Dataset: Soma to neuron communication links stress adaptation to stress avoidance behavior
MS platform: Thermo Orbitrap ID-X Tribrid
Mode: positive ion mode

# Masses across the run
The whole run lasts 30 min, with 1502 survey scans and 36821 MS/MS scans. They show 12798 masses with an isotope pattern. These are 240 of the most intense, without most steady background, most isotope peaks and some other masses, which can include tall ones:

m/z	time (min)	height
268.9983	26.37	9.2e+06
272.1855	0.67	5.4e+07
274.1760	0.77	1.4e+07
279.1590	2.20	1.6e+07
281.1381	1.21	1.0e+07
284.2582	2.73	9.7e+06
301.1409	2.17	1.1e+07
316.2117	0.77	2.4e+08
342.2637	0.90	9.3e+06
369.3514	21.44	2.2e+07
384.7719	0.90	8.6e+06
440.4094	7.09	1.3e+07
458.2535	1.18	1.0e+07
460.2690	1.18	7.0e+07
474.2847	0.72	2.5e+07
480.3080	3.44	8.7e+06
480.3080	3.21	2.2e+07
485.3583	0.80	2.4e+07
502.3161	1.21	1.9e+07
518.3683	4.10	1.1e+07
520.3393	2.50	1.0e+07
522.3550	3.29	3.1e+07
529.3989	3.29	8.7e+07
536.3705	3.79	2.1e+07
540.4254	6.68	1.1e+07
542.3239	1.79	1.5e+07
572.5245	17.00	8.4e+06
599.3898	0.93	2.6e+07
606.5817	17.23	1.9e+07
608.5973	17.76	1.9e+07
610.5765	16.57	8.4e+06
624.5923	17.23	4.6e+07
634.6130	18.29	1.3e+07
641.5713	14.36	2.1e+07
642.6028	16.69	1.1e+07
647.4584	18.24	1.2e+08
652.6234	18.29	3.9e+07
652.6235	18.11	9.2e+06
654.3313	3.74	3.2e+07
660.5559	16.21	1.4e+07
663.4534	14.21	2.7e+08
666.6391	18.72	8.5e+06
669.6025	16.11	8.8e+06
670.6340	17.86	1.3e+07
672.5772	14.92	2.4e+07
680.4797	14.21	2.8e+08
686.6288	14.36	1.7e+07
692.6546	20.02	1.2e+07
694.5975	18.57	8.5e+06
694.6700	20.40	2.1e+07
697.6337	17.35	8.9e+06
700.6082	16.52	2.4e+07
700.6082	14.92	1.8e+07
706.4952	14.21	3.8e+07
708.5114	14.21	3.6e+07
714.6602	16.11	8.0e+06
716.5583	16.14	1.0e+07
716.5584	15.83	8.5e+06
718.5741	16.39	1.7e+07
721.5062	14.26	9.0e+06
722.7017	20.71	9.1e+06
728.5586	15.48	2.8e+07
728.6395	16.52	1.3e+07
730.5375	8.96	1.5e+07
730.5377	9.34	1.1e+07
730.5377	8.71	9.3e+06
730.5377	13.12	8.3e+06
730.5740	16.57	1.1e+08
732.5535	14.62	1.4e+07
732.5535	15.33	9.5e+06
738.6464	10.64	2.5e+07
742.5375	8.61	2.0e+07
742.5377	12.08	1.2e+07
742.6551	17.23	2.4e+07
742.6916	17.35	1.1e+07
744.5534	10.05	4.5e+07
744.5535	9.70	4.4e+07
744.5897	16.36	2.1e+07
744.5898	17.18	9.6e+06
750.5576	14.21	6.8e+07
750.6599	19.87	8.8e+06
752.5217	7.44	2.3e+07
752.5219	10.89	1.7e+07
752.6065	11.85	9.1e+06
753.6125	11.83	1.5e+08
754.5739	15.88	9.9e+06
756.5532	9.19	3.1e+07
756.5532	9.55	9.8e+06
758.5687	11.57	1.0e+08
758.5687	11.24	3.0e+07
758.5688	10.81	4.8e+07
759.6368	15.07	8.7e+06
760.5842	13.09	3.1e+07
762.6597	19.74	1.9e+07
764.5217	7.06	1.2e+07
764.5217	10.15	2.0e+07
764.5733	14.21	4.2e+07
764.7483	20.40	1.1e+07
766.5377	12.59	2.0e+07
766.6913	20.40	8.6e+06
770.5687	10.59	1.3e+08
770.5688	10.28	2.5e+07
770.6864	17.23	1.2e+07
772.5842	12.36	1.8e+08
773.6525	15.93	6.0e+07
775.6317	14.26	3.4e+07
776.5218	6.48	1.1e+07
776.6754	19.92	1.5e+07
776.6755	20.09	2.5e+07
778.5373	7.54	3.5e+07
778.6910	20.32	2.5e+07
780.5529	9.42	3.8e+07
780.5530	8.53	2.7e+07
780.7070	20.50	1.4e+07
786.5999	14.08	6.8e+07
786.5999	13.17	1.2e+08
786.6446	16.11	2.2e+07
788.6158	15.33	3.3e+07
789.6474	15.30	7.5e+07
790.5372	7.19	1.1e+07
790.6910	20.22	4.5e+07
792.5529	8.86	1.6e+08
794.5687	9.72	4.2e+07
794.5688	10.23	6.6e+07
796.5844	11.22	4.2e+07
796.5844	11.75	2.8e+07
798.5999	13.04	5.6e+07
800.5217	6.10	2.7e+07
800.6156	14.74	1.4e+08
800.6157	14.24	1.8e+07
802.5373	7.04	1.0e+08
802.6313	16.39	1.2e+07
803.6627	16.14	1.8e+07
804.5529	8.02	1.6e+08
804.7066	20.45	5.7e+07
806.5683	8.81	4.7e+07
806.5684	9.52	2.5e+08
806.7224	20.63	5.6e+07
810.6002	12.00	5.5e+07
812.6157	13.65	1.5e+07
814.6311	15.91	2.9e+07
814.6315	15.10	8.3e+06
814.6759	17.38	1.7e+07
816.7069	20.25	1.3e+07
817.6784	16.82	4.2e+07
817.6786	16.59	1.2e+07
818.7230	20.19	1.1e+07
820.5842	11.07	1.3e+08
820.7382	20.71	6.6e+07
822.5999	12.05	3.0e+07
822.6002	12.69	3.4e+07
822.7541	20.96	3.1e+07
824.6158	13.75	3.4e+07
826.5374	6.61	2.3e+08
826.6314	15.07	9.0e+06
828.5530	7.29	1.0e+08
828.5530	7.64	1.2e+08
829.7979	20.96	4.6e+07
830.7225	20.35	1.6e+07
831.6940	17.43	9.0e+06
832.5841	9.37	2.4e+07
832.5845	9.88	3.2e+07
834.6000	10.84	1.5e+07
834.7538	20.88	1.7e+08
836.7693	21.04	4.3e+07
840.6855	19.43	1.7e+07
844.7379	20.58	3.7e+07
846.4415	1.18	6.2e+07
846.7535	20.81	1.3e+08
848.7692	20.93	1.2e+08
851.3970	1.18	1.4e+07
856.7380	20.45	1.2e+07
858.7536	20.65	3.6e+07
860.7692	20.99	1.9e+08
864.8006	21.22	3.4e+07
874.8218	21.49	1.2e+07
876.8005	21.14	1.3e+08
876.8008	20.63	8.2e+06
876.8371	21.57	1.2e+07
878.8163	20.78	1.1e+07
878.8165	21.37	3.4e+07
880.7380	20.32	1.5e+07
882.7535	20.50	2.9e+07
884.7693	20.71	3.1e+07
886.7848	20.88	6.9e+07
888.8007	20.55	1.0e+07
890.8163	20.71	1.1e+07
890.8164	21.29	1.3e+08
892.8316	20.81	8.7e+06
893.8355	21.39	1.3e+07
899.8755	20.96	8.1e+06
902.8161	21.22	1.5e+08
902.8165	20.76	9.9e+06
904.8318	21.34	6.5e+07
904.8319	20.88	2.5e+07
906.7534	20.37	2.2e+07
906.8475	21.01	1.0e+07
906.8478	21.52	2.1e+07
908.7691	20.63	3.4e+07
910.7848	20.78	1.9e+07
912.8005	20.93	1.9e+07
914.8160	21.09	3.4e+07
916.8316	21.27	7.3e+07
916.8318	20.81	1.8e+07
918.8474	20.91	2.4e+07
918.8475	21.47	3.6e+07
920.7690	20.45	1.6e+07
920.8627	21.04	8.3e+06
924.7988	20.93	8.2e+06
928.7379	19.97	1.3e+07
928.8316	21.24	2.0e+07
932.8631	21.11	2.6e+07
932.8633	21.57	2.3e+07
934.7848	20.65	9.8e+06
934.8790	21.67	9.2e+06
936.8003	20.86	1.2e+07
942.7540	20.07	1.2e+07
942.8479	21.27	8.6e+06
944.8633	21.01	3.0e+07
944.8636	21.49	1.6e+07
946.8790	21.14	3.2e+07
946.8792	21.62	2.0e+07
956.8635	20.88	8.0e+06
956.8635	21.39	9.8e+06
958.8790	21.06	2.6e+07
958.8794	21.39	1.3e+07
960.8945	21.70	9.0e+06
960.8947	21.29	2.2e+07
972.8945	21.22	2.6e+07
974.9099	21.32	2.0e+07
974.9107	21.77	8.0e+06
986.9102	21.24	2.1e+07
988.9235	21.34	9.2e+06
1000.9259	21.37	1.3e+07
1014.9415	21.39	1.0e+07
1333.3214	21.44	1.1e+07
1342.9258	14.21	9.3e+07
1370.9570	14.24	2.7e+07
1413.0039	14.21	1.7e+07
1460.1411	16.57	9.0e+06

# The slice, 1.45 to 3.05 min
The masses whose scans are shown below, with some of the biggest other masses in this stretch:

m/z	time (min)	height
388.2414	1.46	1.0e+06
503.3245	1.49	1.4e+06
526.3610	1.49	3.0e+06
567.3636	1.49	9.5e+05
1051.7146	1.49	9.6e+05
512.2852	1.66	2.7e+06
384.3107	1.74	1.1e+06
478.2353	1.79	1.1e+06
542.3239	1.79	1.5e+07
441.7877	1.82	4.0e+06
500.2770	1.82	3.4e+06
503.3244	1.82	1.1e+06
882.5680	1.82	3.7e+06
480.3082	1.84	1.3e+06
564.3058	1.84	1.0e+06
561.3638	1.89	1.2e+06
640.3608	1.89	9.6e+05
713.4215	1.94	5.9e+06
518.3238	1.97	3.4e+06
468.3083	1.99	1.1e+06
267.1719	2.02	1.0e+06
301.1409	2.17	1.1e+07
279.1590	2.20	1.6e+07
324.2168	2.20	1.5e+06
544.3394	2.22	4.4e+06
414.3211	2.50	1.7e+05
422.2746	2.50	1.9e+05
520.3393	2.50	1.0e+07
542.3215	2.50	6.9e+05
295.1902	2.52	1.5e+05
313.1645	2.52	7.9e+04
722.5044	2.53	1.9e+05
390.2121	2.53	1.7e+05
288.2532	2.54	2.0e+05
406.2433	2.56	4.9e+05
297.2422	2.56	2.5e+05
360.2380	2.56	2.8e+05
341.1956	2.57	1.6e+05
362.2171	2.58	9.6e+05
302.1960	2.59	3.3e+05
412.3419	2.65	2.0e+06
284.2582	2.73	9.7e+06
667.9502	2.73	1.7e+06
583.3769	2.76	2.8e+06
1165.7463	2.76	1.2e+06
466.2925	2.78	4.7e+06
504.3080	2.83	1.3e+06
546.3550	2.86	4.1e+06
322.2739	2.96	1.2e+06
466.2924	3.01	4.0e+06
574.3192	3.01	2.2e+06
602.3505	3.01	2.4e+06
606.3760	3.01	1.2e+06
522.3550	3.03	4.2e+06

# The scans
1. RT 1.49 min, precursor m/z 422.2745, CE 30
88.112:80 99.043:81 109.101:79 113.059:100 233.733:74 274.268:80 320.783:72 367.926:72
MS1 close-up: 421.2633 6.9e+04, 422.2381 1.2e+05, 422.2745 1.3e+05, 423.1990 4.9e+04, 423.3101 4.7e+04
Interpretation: Best ion formula, uncertain: C20H40NO8+. This ion alone may not settle the call. Estimated probability 0.67. The spectrum may be mixed.
Fragment ions: 88.112 = C5H14N+; 99.043 = C5H7O2+; 109.101 = C8H13+; 113.059 = C6H9O2+

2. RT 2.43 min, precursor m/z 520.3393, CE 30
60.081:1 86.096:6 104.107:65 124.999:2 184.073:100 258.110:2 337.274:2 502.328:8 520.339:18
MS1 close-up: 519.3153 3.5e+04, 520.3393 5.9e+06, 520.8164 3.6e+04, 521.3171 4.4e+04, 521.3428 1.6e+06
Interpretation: LPC 18:2, C26H50NO7P, [M+H]+; lysophosphatidylcholine by its class-specific fragments. The chain is known only by its carbons and double bonds.
Fragment ions: 86.096 = C5H12N+; 104.107 = C5H14NO+; 184.073 = C5H15NO4P+; 502.328 = C26H49NO6P+ (H2O lost); 520.339 = precursor

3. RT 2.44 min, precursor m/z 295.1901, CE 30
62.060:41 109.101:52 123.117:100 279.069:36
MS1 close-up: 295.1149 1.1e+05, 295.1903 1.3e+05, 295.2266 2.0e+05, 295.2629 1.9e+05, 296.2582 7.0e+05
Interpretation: Best ion formula, uncertain: C17H27O4+. Estimated probability 0.64. The spectrum may be mixed.
Fragment ions: 109.101 = C8H13+; 123.117 = C9H15+

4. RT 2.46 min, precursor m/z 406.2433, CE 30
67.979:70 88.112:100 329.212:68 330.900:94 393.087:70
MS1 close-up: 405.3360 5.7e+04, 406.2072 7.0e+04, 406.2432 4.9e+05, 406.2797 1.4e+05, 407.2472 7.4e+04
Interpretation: Best ion formula, uncertain: C19H36NO8+. A better scan would help confirm this. Some main peaks are unassigned, so the spectrum may be mixed.

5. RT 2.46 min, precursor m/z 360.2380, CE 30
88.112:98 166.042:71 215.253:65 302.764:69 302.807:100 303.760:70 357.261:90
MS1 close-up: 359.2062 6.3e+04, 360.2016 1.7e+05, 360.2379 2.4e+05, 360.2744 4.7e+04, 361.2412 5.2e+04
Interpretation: Best ion formula, uncertain: C18H34NO6+. A better scan would help confirm this. Some main peaks are unassigned, so the spectrum may be mixed. The spectrum may be mixed.

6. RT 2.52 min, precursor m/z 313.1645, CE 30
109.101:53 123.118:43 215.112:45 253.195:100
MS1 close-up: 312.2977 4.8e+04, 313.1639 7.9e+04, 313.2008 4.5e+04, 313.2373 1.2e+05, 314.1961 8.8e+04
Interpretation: Best ion formula, uncertain: C16H25O6+. This ion alone may not settle the call. Some main peaks are unassigned, so the spectrum may be mixed. The spectrum may be mixed.

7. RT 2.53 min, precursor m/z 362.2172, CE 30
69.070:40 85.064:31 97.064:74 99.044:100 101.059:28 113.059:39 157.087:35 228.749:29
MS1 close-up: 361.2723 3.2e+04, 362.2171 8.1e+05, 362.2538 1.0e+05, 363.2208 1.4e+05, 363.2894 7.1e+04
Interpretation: Ion formula C17H32NO7+; adduct and structure open. Estimated probability 0.97.
Fragment ions: 69.070 = C5H9+; 85.064 = C5H9O+; 97.064 = C6H9O+; 99.044 = C5H7O2+; 101.059 = C5H9O2+; 113.059 = C6H9O2+; 157.087 = C11H11N+•

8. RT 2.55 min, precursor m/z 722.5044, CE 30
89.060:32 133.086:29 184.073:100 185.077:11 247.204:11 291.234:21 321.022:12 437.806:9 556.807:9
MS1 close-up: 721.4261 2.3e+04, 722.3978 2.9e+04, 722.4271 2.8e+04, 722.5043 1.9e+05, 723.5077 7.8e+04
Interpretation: Fragments with one fitting formula: 133.086 C6H13O3+, 89.060 C4H9O2+. Often a marker: 133.086 (polyethylene glycol unit), 89.060 (polyethylene glycol unit); isomers are possible.

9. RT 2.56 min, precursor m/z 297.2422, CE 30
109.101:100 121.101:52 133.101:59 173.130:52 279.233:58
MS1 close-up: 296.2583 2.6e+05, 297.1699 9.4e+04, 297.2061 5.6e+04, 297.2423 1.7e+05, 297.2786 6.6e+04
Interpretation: Ion formula C18H33O3+; adduct and structure open. Estimated probability 1.00.
Fragment ions: 109.101 = C8H13+; 121.101 = C9H13+; 133.101 = C10H13+

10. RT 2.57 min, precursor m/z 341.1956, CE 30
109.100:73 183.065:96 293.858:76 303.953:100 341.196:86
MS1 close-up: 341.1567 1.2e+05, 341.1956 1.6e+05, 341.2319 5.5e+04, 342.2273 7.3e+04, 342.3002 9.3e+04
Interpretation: Best ion formula, uncertain: C18H29O6+. A better scan would help confirm this. The spectrum may be mixed.

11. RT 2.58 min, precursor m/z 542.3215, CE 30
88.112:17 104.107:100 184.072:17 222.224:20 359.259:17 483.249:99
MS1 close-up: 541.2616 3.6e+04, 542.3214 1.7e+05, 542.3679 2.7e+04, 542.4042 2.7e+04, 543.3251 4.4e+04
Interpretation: Appears at about the same time as scan 2, and the two masses fit one molecule, C26H50NO7P, as [M+H]+ there and [M+Na]+ here. That would make the ion C26H50NNaO7P+.

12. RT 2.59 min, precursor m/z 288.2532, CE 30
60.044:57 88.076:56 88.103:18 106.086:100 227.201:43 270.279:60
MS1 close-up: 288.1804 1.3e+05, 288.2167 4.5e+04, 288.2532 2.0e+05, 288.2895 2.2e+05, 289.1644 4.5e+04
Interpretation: Likely Lauryl diethanolamide, CCCCCCCCCCCC(=O)N(CCO)CCO or a close isomer (C16H33NO3, [M+H]+). Estimated probability 0.75. Class: Fatty Acyls. The spectrum may be mixed.
Fragment ions: 60.044 = C2H6NO+; 88.076 = C4H10NO+; 106.086 = C4H12NO2+

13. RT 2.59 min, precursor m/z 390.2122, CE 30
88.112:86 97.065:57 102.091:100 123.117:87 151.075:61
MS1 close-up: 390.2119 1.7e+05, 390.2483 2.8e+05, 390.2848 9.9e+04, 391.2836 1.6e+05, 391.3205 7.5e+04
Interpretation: Best ion formula, uncertain: C18H32NO8+. Estimated probability 0.80. The spectrum may be mixed.
Fragment ions: 88.112 = C5H14N+; 97.065 = C6H9O+; 102.091 = C5H12NO+; 123.117 = C9H15+; 151.075 = C9H11O2+

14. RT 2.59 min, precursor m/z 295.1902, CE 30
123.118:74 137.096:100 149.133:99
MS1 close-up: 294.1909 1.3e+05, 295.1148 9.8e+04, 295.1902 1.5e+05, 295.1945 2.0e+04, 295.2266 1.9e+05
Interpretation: Ion formula C17H27O4+; adduct and structure open. Estimated probability 0.90.
Fragment ions: 137.096 = C9H13O+; 149.133 = C11H17+

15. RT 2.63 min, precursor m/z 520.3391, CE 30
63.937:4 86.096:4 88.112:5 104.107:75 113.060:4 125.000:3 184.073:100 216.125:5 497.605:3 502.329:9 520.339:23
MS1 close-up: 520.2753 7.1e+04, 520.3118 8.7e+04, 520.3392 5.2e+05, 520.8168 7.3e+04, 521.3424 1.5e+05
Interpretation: Lipid: LPC 18:2 (C26H50NO7P, [M+H]+). Double-bond position and branching are not determined.
Fragment ions: 88.112 = C5H14N+; 104.107 = C5H14NO+; 113.060 = C6H9O2+; 184.073 = C5H15NO4P+; 502.329 = C26H49NO6P+ (H2O lost); 520.339 = precursor

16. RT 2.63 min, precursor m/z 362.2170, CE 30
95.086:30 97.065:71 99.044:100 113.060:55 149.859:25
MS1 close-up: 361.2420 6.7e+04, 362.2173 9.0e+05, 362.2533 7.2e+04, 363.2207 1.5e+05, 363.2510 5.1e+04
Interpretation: Best ion formula, uncertain: C17H32NO7+. Estimated probability 0.69.
Fragment ions: 95.086 = C7H11+; 97.065 = C6H9O+; 99.044 = C5H7O2+; 113.060 = C6H9O2+

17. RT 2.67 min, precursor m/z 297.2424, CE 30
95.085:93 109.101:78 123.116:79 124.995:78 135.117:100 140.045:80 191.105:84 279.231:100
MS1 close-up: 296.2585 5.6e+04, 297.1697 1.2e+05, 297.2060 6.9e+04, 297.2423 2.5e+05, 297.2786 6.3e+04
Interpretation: Ion formula C18H33O3+; adduct and structure open. Estimated probability 0.97.
Fragment ions: 95.085 = C7H11+; 109.101 = C8H13+; 123.116 = C9H15+; 135.117 = C10H15+; 279.231 = C18H31O2+ (H2O lost)

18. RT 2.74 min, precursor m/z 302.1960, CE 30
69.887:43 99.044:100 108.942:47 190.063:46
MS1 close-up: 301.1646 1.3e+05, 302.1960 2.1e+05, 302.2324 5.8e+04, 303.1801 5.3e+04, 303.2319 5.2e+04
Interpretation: Best ion formula, uncertain: C15H28NO5+.

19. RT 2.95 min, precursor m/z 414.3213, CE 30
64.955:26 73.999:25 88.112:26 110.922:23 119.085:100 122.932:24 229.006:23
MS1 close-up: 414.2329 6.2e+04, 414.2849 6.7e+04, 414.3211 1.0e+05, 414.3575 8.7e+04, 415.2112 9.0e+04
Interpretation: Best ion formula, uncertain: C23H44NO5+. A better scan would help confirm this. Estimated probability 0.86. The spectrum may be mixed.
Fragment ions: 88.112 = C5H14N+; 119.085 = C9H11+

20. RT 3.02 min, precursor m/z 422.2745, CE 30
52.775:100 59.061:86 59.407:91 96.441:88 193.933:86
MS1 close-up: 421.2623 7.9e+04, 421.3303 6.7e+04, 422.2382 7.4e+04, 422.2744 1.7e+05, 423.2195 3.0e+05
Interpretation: Best ion formula, uncertain: C20H40NO8+. This ion alone may not settle the call. Some main peaks are unassigned, so the spectrum may be mixed.

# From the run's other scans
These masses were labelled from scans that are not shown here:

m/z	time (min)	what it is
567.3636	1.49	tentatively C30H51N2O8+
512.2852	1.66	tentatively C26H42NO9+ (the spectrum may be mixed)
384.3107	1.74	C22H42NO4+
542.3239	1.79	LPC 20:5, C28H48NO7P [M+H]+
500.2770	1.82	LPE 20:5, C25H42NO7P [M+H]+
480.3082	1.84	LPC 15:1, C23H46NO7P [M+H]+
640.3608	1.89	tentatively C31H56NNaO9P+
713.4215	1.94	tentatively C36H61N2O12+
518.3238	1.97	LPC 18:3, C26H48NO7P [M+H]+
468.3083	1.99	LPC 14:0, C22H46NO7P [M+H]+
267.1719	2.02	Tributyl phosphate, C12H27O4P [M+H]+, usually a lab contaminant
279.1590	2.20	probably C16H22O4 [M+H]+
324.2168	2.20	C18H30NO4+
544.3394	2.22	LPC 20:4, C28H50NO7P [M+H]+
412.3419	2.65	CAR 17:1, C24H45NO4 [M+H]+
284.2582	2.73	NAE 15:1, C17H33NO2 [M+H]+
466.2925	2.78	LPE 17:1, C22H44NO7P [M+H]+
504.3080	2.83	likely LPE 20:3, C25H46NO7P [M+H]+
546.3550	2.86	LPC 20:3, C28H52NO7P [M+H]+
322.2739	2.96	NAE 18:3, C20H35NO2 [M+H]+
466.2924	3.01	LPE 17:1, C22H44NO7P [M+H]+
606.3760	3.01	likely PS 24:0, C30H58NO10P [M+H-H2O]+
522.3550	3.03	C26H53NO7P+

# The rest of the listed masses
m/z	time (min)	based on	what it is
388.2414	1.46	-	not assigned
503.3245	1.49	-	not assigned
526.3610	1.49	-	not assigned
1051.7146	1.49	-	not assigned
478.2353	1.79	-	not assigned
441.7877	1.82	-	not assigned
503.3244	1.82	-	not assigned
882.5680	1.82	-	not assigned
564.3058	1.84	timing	probably [M+Na]+ of the molecule that gives 542.3239 (LPC 20:5)
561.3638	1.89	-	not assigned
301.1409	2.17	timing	probably [M+Na]+ of the molecule that gives 279.1590 (C16H22O4)
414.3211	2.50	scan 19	tentatively C23H44NO5+ (the spectrum may be mixed)
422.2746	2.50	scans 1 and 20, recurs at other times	tentatively C20H40NO8+ (the spectrum may be mixed) (perhaps background, or a peak's tail)
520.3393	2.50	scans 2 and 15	LPC 18:2, C26H50NO7P [M+H]+
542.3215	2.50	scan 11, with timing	probably [M+Na]+ of the molecule that gives 520.3393 (LPC 18:2)
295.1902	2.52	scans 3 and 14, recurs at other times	tentatively C17H27O4+ (the spectrum may be mixed) (perhaps background, or a peak's tail)
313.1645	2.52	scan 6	tentatively C16H25O6+ (the spectrum may be mixed)
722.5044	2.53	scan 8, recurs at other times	not assigned (perhaps background, or a peak's tail)
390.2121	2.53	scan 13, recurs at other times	tentatively C18H32NO8+ (the spectrum may be mixed) (perhaps background, or a peak's tail)
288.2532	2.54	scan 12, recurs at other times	likely Lauryl diethanolamide or an isomer, C16H33NO3 [M+H]+ (the spectrum may be mixed), usually a lab contaminant (perhaps background, or a peak's tail)
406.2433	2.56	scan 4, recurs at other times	tentatively C19H36NO8+ (the spectrum may be mixed) (perhaps background, or a peak's tail)
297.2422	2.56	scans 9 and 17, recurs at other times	C18H33O3+ (perhaps background, or a peak's tail)
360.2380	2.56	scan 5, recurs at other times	tentatively C18H34NO6+ (the spectrum may be mixed) (perhaps background, or a peak's tail)
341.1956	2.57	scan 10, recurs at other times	tentatively C18H29O6+ (the spectrum may be mixed) (perhaps background, or a peak's tail)
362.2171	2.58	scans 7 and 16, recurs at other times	C17H32NO7+ (perhaps background, or a peak's tail)
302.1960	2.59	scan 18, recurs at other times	tentatively C15H28NO5+ (perhaps background, or a peak's tail)
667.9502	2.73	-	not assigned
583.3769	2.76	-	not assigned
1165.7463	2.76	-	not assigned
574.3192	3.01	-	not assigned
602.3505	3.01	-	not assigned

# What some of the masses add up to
- At 1.79 min, 2 masses probably come from one molecule, LPC 20:5 (C28H48NO7P): 542.3239 [M+H]+ and 564.3058 [M+Na]+.
- At 2.20 min, 2 masses probably come from one molecule, C16H22O4: 279.1590 [M+H]+ and 301.1409 [M+Na]+.
- At 2.50 min, 2 masses probably come from one molecule, LPC 18:2 (C26H50NO7P): 520.3393 [M+H]+ and 542.3215 [M+Na]+.